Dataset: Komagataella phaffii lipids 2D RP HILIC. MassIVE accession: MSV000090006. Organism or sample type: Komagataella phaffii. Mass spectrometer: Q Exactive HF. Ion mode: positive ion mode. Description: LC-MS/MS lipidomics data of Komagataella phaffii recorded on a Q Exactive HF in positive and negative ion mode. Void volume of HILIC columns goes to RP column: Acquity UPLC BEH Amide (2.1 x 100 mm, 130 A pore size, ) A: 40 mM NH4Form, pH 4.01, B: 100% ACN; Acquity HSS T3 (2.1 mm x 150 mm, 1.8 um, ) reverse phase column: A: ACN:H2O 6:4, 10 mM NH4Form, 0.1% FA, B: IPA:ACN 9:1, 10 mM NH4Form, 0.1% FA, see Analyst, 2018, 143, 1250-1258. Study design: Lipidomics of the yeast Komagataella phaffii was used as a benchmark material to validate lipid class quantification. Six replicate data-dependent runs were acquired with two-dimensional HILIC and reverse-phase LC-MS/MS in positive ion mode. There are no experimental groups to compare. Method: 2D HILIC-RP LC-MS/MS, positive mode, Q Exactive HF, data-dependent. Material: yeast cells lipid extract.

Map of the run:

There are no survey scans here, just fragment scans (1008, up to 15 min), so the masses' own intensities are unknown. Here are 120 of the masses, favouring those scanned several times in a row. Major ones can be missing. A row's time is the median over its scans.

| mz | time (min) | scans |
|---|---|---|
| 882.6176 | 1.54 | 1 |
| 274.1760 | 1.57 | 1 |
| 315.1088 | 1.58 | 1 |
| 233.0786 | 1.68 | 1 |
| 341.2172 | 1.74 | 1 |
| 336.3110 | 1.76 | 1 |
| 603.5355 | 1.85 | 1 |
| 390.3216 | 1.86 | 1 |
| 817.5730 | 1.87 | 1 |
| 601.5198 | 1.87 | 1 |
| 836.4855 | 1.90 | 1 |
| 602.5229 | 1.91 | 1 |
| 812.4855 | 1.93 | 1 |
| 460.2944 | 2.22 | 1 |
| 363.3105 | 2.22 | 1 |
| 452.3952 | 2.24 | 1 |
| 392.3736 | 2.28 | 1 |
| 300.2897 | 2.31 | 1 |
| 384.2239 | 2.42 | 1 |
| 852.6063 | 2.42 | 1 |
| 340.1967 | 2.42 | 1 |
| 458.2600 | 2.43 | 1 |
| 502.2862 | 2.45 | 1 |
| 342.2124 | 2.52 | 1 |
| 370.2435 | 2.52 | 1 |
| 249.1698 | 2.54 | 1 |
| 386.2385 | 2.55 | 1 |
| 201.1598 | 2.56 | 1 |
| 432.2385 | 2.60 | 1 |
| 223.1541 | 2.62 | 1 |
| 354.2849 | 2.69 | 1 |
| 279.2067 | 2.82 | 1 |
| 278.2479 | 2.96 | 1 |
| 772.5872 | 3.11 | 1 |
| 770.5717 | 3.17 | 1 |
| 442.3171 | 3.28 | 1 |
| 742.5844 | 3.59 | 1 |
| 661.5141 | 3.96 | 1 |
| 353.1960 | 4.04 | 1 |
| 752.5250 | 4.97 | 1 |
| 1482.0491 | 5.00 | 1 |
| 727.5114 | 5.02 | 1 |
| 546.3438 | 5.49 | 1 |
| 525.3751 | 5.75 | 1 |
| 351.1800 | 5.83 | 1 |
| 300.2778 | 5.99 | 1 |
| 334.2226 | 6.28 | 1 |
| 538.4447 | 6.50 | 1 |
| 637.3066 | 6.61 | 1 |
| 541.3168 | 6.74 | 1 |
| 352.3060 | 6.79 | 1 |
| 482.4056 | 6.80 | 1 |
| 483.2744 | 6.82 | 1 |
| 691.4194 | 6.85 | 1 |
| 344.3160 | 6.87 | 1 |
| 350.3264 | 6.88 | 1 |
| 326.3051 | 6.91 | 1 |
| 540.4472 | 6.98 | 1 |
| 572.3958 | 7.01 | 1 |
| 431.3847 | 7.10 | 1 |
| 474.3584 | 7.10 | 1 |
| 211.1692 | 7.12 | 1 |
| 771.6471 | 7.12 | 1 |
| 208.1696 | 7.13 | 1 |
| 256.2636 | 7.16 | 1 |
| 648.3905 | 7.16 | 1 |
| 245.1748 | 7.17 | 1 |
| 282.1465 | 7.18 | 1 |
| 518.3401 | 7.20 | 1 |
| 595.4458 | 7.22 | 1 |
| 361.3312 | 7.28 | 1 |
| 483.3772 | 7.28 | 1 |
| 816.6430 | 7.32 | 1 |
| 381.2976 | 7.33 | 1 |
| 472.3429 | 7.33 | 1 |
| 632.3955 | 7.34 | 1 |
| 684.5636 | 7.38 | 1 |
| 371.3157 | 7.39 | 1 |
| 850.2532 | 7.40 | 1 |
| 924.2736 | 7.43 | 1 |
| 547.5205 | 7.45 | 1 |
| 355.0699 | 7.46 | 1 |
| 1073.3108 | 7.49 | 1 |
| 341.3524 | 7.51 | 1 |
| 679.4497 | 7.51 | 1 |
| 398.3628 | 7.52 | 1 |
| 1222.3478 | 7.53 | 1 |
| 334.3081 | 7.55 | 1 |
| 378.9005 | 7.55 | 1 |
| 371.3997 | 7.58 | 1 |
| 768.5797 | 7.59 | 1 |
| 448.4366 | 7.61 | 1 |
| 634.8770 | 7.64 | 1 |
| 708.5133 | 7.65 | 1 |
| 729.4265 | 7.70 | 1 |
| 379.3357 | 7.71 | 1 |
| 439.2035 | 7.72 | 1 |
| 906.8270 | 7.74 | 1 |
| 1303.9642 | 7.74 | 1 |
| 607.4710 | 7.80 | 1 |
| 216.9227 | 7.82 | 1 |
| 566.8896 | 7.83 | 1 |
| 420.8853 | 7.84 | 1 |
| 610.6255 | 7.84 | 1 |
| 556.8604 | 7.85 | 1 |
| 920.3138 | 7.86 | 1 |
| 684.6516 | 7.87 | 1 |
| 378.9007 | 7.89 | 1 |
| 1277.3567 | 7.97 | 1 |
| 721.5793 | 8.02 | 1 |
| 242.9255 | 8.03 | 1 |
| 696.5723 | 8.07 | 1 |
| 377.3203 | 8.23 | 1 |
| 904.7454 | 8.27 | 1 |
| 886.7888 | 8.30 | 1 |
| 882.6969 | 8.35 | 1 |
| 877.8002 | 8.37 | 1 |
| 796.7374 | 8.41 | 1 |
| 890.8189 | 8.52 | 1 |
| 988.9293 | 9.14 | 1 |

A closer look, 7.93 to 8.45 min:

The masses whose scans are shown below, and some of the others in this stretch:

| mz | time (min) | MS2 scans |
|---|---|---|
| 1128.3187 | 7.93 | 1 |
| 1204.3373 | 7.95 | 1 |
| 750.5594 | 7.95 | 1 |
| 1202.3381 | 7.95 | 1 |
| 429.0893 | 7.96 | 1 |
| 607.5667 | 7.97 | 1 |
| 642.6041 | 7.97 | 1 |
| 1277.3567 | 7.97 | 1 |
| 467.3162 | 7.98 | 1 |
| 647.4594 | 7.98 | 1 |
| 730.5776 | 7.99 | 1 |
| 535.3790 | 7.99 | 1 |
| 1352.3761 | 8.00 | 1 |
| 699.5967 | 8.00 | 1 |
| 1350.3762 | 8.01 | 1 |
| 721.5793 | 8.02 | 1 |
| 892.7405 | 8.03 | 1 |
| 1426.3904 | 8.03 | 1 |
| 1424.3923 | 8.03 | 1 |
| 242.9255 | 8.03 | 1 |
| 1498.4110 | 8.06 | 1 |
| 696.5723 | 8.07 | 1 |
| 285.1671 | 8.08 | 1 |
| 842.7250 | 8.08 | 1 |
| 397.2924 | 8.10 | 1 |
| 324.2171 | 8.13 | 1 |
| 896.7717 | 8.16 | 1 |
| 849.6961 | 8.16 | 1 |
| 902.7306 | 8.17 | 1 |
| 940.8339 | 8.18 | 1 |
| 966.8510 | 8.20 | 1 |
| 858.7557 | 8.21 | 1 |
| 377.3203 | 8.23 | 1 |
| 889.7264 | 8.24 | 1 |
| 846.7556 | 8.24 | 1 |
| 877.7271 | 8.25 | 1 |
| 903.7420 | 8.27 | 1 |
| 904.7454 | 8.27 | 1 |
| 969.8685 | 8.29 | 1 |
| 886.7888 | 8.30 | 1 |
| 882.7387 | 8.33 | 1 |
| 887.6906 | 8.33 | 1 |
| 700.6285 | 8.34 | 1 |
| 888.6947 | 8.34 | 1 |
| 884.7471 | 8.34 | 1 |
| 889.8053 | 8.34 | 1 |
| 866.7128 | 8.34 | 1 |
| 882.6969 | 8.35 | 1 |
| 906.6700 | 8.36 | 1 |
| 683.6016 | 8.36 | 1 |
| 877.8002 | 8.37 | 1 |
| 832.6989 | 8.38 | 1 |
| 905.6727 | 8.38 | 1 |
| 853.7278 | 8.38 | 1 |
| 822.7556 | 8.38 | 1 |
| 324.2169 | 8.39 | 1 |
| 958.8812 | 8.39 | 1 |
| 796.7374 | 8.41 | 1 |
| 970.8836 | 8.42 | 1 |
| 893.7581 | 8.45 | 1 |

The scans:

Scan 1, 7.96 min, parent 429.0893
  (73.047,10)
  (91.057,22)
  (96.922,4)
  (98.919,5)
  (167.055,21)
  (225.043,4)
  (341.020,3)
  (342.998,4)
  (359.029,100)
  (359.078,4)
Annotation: Reads as siloxane background ion.

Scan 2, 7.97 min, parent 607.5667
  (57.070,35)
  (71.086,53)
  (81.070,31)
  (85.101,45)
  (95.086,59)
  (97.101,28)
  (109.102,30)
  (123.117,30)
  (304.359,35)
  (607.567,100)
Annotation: C39H75O4+; most likely C39H76O5 as [M+H-H2O]+. No structure assigned.
Annotated peaks:
m/z 57.070 C4H9+
m/z 71.086 C5H11+
m/z 81.070 C6H9+
m/z 85.101 C6H13+
m/z 95.086 C7H11+
m/z 97.101 C7H13+
m/z 109.102 C8H13+
m/z 123.117 C9H15+
m/z 607.567 C39H75O4+ precursor

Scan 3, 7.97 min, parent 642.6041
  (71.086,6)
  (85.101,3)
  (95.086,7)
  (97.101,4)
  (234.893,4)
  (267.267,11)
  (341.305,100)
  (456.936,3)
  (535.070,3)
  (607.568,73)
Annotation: Appears at about the same time as scan 2, and together they fit one molecule, C39H76O5, as [M+H-H2O]+ there and [M+NH4]+ here. Level 3: DG 18:0_18:0 | C39H76O5 | [M+NH4]+.
Annotated peaks:
m/z 71.086 C5H11+
m/z 95.086 C7H11+
m/z 341.305 C21H41O3+
m/z 607.568 C39H75O4+ (H2O + NH3 lost)

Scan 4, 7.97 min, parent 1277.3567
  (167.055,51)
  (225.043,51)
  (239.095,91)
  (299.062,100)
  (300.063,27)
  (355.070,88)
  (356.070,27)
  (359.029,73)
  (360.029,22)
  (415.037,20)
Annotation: Reads as siloxane background ion.

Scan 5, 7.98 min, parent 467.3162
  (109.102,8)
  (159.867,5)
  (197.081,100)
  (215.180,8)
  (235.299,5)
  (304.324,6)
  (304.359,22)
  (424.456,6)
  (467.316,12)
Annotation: Ion formula probably C30H43O4+.
Annotated peaks:
m/z 109.102 C8H13+
m/z 197.081 C10H13O4+
m/z 215.180 C16H23+
m/z 467.316 C30H43O4+ precursor

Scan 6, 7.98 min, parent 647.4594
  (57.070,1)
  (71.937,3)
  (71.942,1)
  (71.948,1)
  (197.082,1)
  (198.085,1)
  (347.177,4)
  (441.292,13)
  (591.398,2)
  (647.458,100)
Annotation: Tentatively Irgafos 168, CC(C)(C)c1ccc(OP(Oc2ccc(C(C)(C)C)cc2C(C)(C)C)Oc2ccc(C(C)(C)C)cc2C(C)(C)C)c(C(C)(C)C)c1 (C42H63O3P, [M+H]+). Class: Benzene and substituted derivatives. A better scan would help confirm this.
Annotated peaks:
m/z 57.070 C4H9+
m/z 347.177 C20H28O3P+
m/z 591.398 C38H56O3P+ (C4H8 lost)
m/z 647.458 C42H64O3P+ precursor
Chance of each structure for C42H63O3P [M+H]+:
64% Irgafos 168, CC(C)(C)c1ccc(OP(Oc2ccc(C(C)(C)C)cc2C(C)(C)C)Oc2ccc(C(C)(C)C)cc2C(C)(C)C)c(C(C)(C)C)c1
36% something else

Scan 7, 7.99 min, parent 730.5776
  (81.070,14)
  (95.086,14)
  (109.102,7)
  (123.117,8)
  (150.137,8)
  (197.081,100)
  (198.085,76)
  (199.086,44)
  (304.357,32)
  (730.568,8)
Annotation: Small ions: 123.117 C9H15+, 109.102 C8H13+, 95.086 C7H11+, 81.070 C6H9+. No confident formula. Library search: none.

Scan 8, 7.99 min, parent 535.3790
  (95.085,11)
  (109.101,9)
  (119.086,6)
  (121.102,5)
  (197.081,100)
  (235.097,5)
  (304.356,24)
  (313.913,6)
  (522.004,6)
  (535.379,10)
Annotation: Ranked ion formulas (unconfirmed): C35H51O4+ 0.52. If C35H51O4+: fragments: 235.097 C13H15O4+, 197.081 C10H13O4+, 121.102 C9H13+, 119.086 C9H11+, 109.101 C8H13+, 95.085 C7H11+. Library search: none.

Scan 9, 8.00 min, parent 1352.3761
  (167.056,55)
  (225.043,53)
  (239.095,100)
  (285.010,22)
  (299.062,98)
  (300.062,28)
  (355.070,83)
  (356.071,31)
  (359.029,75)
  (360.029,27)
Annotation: Reads as siloxane background ion.

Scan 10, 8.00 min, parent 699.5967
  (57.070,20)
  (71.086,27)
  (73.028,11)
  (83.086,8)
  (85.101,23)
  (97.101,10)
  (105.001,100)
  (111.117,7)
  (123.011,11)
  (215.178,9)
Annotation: Ion formula probably C42H83O5S+.
Annotated peaks:
m/z 57.070 C4H9+
m/z 71.086 C5H11+
m/z 73.028 C3H5O2+
m/z 83.086 C6H11+
m/z 85.101 C6H13+
m/z 97.101 C7H13+
m/z 105.001 C3H5O2S+
m/z 111.117 C8H15+
m/z 123.011 C3H7O3S+

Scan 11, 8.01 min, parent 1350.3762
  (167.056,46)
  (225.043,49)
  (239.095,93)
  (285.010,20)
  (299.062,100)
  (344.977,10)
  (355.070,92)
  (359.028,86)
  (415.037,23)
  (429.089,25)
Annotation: Reads as siloxane background ion.

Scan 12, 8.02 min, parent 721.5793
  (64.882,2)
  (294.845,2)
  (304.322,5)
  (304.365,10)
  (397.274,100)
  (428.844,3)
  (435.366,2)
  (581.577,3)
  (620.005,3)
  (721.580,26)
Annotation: C42H82NaO5S+; most likely C42H82O5S as [M+Na]+. No structure assigned. Another ion of the same compound would help confirm this.
Annotated peaks:
m/z 397.274 C21H42NaO3S+
m/z 721.580 C42H82NaO5S+ precursor

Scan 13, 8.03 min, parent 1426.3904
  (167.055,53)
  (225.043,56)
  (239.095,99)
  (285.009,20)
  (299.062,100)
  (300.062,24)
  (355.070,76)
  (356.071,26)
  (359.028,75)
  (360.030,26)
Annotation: Reads as siloxane background ion.

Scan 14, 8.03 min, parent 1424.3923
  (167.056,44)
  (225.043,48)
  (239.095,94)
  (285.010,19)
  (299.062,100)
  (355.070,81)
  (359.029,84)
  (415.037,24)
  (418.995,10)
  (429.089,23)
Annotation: Reads as siloxane background ion.

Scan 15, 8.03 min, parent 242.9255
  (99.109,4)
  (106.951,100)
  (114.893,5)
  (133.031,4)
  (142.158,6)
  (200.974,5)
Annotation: Reads as inorganic or metal-containing ion.

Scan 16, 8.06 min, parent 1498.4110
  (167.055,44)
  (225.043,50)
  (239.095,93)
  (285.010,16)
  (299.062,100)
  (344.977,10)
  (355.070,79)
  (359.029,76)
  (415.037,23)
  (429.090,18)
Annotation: Reads as siloxane background ion.

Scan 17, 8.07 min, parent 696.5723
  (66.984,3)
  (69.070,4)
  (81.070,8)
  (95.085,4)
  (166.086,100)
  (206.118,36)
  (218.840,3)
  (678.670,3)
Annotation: Ranked ion formulas (unconfirmed): C48H74NO2+ 0.62. Top candidate: [M+NH4]+ of C48H70O2. If C48H74NO2+: assigned ions: 206.118 C12H16NO2+, 166.086 C9H12NO2+, 81.070 C6H9+. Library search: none.

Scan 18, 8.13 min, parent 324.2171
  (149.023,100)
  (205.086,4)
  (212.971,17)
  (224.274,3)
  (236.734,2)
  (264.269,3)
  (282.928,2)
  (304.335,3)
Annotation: The ion is C18H30NO4+. Class: Benzene and substituted derivatives.
Annotated peaks:
m/z 149.023 C8H5O3+

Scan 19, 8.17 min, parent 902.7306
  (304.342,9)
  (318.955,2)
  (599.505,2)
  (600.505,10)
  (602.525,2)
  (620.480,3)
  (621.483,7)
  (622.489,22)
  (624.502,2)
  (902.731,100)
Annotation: Ion formula probably C57H98NaO6+. What was isolated is the M+1 isotope of that ion.

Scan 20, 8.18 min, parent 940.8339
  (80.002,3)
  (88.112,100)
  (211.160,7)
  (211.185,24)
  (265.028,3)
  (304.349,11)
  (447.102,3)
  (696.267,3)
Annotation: Ion formula probably C60H110NO6+. Class: Glycerolipids.

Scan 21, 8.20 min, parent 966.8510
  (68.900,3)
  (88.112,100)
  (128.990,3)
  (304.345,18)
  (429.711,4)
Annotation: Ion formula probably C62H112NO6+. Class: Glycerolipids.

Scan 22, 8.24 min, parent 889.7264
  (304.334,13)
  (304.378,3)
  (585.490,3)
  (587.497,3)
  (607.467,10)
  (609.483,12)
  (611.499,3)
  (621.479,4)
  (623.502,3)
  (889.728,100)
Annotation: Ion formula probably C56H98NaO6+.

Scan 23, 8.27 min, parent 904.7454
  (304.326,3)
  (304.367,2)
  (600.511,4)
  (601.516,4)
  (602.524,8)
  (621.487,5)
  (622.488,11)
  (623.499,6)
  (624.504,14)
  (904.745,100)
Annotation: The ion is C57H100NaO6+. What was isolated is the M+1 isotope of that ion.

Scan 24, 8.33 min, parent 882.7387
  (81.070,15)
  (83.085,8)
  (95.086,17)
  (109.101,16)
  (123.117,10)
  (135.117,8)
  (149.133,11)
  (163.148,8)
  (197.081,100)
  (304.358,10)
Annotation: Likely Ubiquinol, COc1c(O)c(C)c(CC=C(C)CCC=C(C)CCC=C(C)CCC=C(C)CCC=C(C)CCC=C(C)CCC=C(C)CCC=C(C)CCC=C(C)CCC=C(C)C)c(O)c1OC (C59H92O4, [M+NH4]+).
Annotated peaks:
m/z 81.070 C6H9+
m/z 83.085 C6H11+
m/z 95.086 C7H11+
m/z 109.101 C8H13+
m/z 123.117 C9H15+
m/z 135.117 C10H15+
m/z 149.133 C11H17+
m/z 163.148 C12H19+
m/z 197.081 C10H13O4+
Chance of each structure for C59H92O4 [M+NH4]+:
71% Ubiquinol, COc1c(O)c(C)c(CC=C(C)CCC=C(C)CCC=C(C)CCC=C(C)CCC=C(C)CCC=C(C)CCC=C(C)CCC=C(C)CCC=C(C)CCC=C(C)C)c(O)c1OC
29% something else

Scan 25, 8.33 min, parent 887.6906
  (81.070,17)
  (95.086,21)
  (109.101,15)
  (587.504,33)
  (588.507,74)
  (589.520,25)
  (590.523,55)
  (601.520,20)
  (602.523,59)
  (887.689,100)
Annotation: Appears at about the same time as scan 24, and the two masses fit one molecule, C59H92O4, as [M+NH4]+ there and [M+Na]+ here. Tentatively Ubiquinol, COc1c(O)c(C)c(CC=C(C)CCC=C(C)CCC=C(C)CCC=C(C)CCC=C(C)CCC=C(C)CCC=C(C)CCC=C(C)CCC=C(C)CCC=C(C)C)c(O)c1OC (C59H92O4, [M+Na]+). Another ion of the same compound would help confirm this.
Annotated peaks:
m/z 81.070 C6H9+
m/z 95.086 C7H11+
m/z 109.101 C8H13+
m/z 601.520 C39H69O4+
m/z 887.689 C59H92NaO4+ precursor

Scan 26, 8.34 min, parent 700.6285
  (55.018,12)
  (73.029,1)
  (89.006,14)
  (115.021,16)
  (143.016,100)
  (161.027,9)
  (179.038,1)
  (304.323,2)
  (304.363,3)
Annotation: Small ions: 55.018 C3H3O+. Ranked ion formulas (unconfirmed): C42H86NO4S+ 0.39. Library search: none.

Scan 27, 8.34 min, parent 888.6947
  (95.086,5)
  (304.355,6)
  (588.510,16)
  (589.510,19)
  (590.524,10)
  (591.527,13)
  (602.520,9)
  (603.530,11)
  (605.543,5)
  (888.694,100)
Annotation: Small ions: 95.086 C7H11+. No confident formula. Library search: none.

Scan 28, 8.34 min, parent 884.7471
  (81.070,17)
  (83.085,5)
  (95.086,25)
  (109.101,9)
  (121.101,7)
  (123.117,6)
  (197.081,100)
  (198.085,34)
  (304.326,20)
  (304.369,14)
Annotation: Small ions: 123.117 C9H15+, 121.101 C9H13+, 109.101 C8H13+, 95.086 C7H11+, 83.085 C6H11+, 81.070 C6H9+. No confident formula. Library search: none.

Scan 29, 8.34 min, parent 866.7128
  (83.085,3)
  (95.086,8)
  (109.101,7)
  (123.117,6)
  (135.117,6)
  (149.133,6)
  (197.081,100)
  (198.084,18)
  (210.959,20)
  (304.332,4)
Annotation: Small ions: 149.133 C11H17+, 135.117 C10H15+, 123.117 C9H15+, 109.101 C8H13+, 95.086 C7H11+. No confident formula. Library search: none.

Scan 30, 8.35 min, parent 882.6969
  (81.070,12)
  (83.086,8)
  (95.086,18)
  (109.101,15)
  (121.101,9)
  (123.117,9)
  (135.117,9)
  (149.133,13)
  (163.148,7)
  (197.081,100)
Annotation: Small ions: 163.148 C12H19+, 149.133 C11H17+, 135.117 C10H15+, 123.117 C9H15+, 121.101 C9H13+, 109.101 C8H13+, 95.086 C7H11+, 83.086 C6H11+, 81.070 C6H9+. No confident formula. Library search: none.

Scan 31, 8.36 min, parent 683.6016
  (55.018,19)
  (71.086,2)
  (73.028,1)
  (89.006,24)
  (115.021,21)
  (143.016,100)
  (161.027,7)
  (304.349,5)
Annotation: Small ions: 55.018 C3H3O+. Ranked ion formulas (unconfirmed): C42H83O4S+ 0.26. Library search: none.

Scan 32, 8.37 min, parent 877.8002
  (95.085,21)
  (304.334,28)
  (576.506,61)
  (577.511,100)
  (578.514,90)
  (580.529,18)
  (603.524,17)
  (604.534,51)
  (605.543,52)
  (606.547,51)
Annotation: Small ions: 95.085 C7H11+. No confident formula. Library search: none. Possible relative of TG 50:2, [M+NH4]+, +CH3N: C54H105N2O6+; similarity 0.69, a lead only.

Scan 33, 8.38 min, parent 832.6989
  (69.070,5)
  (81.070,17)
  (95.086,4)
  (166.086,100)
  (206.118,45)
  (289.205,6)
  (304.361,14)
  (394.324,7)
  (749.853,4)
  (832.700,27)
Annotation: Small ions: 81.070 C6H9+, 69.070 C5H9+. No confident formula. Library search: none.

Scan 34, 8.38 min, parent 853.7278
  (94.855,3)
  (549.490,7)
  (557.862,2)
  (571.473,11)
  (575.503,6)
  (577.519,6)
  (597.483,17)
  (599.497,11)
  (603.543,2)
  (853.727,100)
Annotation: C53H98NaO6+; most likely C53H98O6 as [M+Na]+. No structure assigned.
Annotated peaks:
m/z 549.490 C35H65O4+
m/z 571.473 C37H63O4+
m/z 597.483 C37H66NaO4+
m/z 853.727 C53H98NaO6+ precursor

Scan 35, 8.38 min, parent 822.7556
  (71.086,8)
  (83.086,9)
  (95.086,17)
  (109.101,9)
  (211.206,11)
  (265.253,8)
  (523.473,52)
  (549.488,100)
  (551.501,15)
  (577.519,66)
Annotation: triacylglycerol; TG 48:1; C51H96O6; [M+NH4]+. Only the total of carbons and double bonds is known.
Annotated peaks:
m/z 71.086 C5H11+
m/z 83.086 C6H11+
m/z 95.086 C7H11+
m/z 109.101 C8H13+
m/z 211.206 C14H27O+
m/z 265.253 C18H33O+
m/z 523.473 C33H63O4+
m/z 549.488 C35H65O4+
m/z 551.501 C35H67O4+
m/z 577.519 C37H69O4+

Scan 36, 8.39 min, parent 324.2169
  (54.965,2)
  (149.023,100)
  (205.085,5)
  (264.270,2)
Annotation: The ion is C18H30NO4+. Class: Benzene and substituted derivatives.
Annotated peaks:
m/z 149.023 C8H5O3+

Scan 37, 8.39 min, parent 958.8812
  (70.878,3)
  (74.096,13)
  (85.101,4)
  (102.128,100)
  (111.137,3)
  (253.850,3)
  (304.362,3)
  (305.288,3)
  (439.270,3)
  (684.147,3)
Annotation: Ion formula probably C61H116NO6+. Class: Glycerolipids.

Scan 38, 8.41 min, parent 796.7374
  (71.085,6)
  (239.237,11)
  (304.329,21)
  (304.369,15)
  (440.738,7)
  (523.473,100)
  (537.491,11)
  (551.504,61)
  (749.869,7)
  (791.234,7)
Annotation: Lipid: TG 46:0 (C49H94O6, [M+NH4]+). Only the total of carbons and double bonds is known.
Annotated peaks:
m/z 71.085 C5H11+
m/z 239.237 C16H31O+
m/z 523.473 C33H63O4+
m/z 537.491 C34H65O4+
m/z 551.504 C35H67O4+

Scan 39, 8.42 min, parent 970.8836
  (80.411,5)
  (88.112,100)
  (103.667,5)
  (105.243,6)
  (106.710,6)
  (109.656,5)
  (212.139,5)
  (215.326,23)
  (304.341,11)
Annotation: Ion formula probably C62H116NO6+.

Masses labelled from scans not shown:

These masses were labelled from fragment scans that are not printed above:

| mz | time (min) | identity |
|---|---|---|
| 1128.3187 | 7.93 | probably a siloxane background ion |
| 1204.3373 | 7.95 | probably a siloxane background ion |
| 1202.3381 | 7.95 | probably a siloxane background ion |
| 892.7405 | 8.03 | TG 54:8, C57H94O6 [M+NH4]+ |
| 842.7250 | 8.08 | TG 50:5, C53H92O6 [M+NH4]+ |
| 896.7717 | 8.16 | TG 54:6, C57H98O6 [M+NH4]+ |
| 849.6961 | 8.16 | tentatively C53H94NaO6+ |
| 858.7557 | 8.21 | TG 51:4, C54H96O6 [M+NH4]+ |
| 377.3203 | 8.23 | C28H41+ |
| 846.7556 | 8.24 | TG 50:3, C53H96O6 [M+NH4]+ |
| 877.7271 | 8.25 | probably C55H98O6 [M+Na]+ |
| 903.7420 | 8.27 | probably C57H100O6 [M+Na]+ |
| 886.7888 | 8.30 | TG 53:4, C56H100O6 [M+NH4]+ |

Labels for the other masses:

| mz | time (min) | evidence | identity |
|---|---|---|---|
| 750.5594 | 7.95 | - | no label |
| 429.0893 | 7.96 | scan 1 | probably a siloxane background ion |
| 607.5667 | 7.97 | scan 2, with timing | probably [M+H-H2O]+ of the molecule that gives 642.6041 (DG 18:0_18:0) |
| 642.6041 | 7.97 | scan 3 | DG 18:0_18:0, C39H76O5 [M+NH4]+ |
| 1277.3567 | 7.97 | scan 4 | probably a siloxane background ion |
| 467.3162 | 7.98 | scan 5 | tentatively C30H43O4+ |
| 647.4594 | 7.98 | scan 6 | tentatively Irgafos 168, C42H63O3P [M+H]+, usually a lab contaminant |
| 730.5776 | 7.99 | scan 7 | no label |
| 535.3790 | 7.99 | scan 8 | no label |
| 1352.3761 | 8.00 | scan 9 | probably a siloxane background ion |
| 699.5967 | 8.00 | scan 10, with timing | probably [M+H]+ of the molecule that gives 721.5793 (C42H82O5S) |
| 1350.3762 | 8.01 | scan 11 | probably a siloxane background ion |
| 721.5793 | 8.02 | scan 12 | probably C42H82O5S [M+Na]+ |
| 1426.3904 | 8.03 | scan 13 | probably a siloxane background ion |
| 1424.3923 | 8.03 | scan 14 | probably a siloxane background ion |
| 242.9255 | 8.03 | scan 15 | probably an inorganic or metal-containing ion |
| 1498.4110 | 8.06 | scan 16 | probably a siloxane background ion |
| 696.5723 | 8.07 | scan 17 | no label |
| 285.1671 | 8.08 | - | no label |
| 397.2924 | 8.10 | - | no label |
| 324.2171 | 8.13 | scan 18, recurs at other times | C18H30NO4+ (perhaps background, or a peak's tail) |
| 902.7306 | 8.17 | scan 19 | perhaps an isotope peak of C57H98NaO6+ |
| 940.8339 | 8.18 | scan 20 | tentatively C60H110NO6+ |
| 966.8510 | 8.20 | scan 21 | tentatively C62H112NO6+ |
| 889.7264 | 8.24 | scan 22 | tentatively C56H98NaO6+ |
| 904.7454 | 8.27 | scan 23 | perhaps an isotope peak of C57H100NaO6+ |
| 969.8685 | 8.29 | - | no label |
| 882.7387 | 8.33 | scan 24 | likely Ubiquinol, C59H92O4 [M+NH4]+ |
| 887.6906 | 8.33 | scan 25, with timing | probably [M+Na]+ of the molecule that gives 882.7387 (likely Ubiquinol) |
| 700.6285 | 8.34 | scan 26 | no label |
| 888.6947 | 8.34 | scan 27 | no label |
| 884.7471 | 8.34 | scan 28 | no label |
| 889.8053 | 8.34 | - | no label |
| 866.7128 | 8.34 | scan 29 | no label |
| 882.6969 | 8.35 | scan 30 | no label |
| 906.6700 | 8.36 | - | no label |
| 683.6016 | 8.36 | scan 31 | no label |
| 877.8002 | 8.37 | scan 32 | no label |
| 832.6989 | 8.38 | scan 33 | no label |
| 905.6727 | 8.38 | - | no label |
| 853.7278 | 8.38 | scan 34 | probably C53H98O6 [M+Na]+ |
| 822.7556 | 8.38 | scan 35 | TG 48:1, C51H96O6 [M+NH4]+ |
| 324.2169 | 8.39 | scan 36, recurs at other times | C18H30NO4+ (perhaps background, or a peak's tail) |
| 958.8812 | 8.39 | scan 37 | tentatively C61H116NO6+ |
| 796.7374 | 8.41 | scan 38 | TG 46:0, C49H94O6 [M+NH4]+ |
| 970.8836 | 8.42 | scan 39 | tentatively C62H116NO6+ |
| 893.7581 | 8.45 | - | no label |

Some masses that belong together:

- At 7.97 min, 2 masses probably come from one molecule, DG 18:0_18:0 (C39H76O5): 642.6041 [M+NH4]+ and 607.5667 [M+H-H2O]+.
- At 8.02 min, 2 masses probably come from one molecule, C42H82O5S: 721.5793 [M+Na]+ and 699.5967 [M+H]+.
- At 8.33 min, 2 masses probably come from one molecule, likely Ubiquinol (C59H92O4): 882.7387 [M+NH4]+ and 887.6906 [M+Na]+.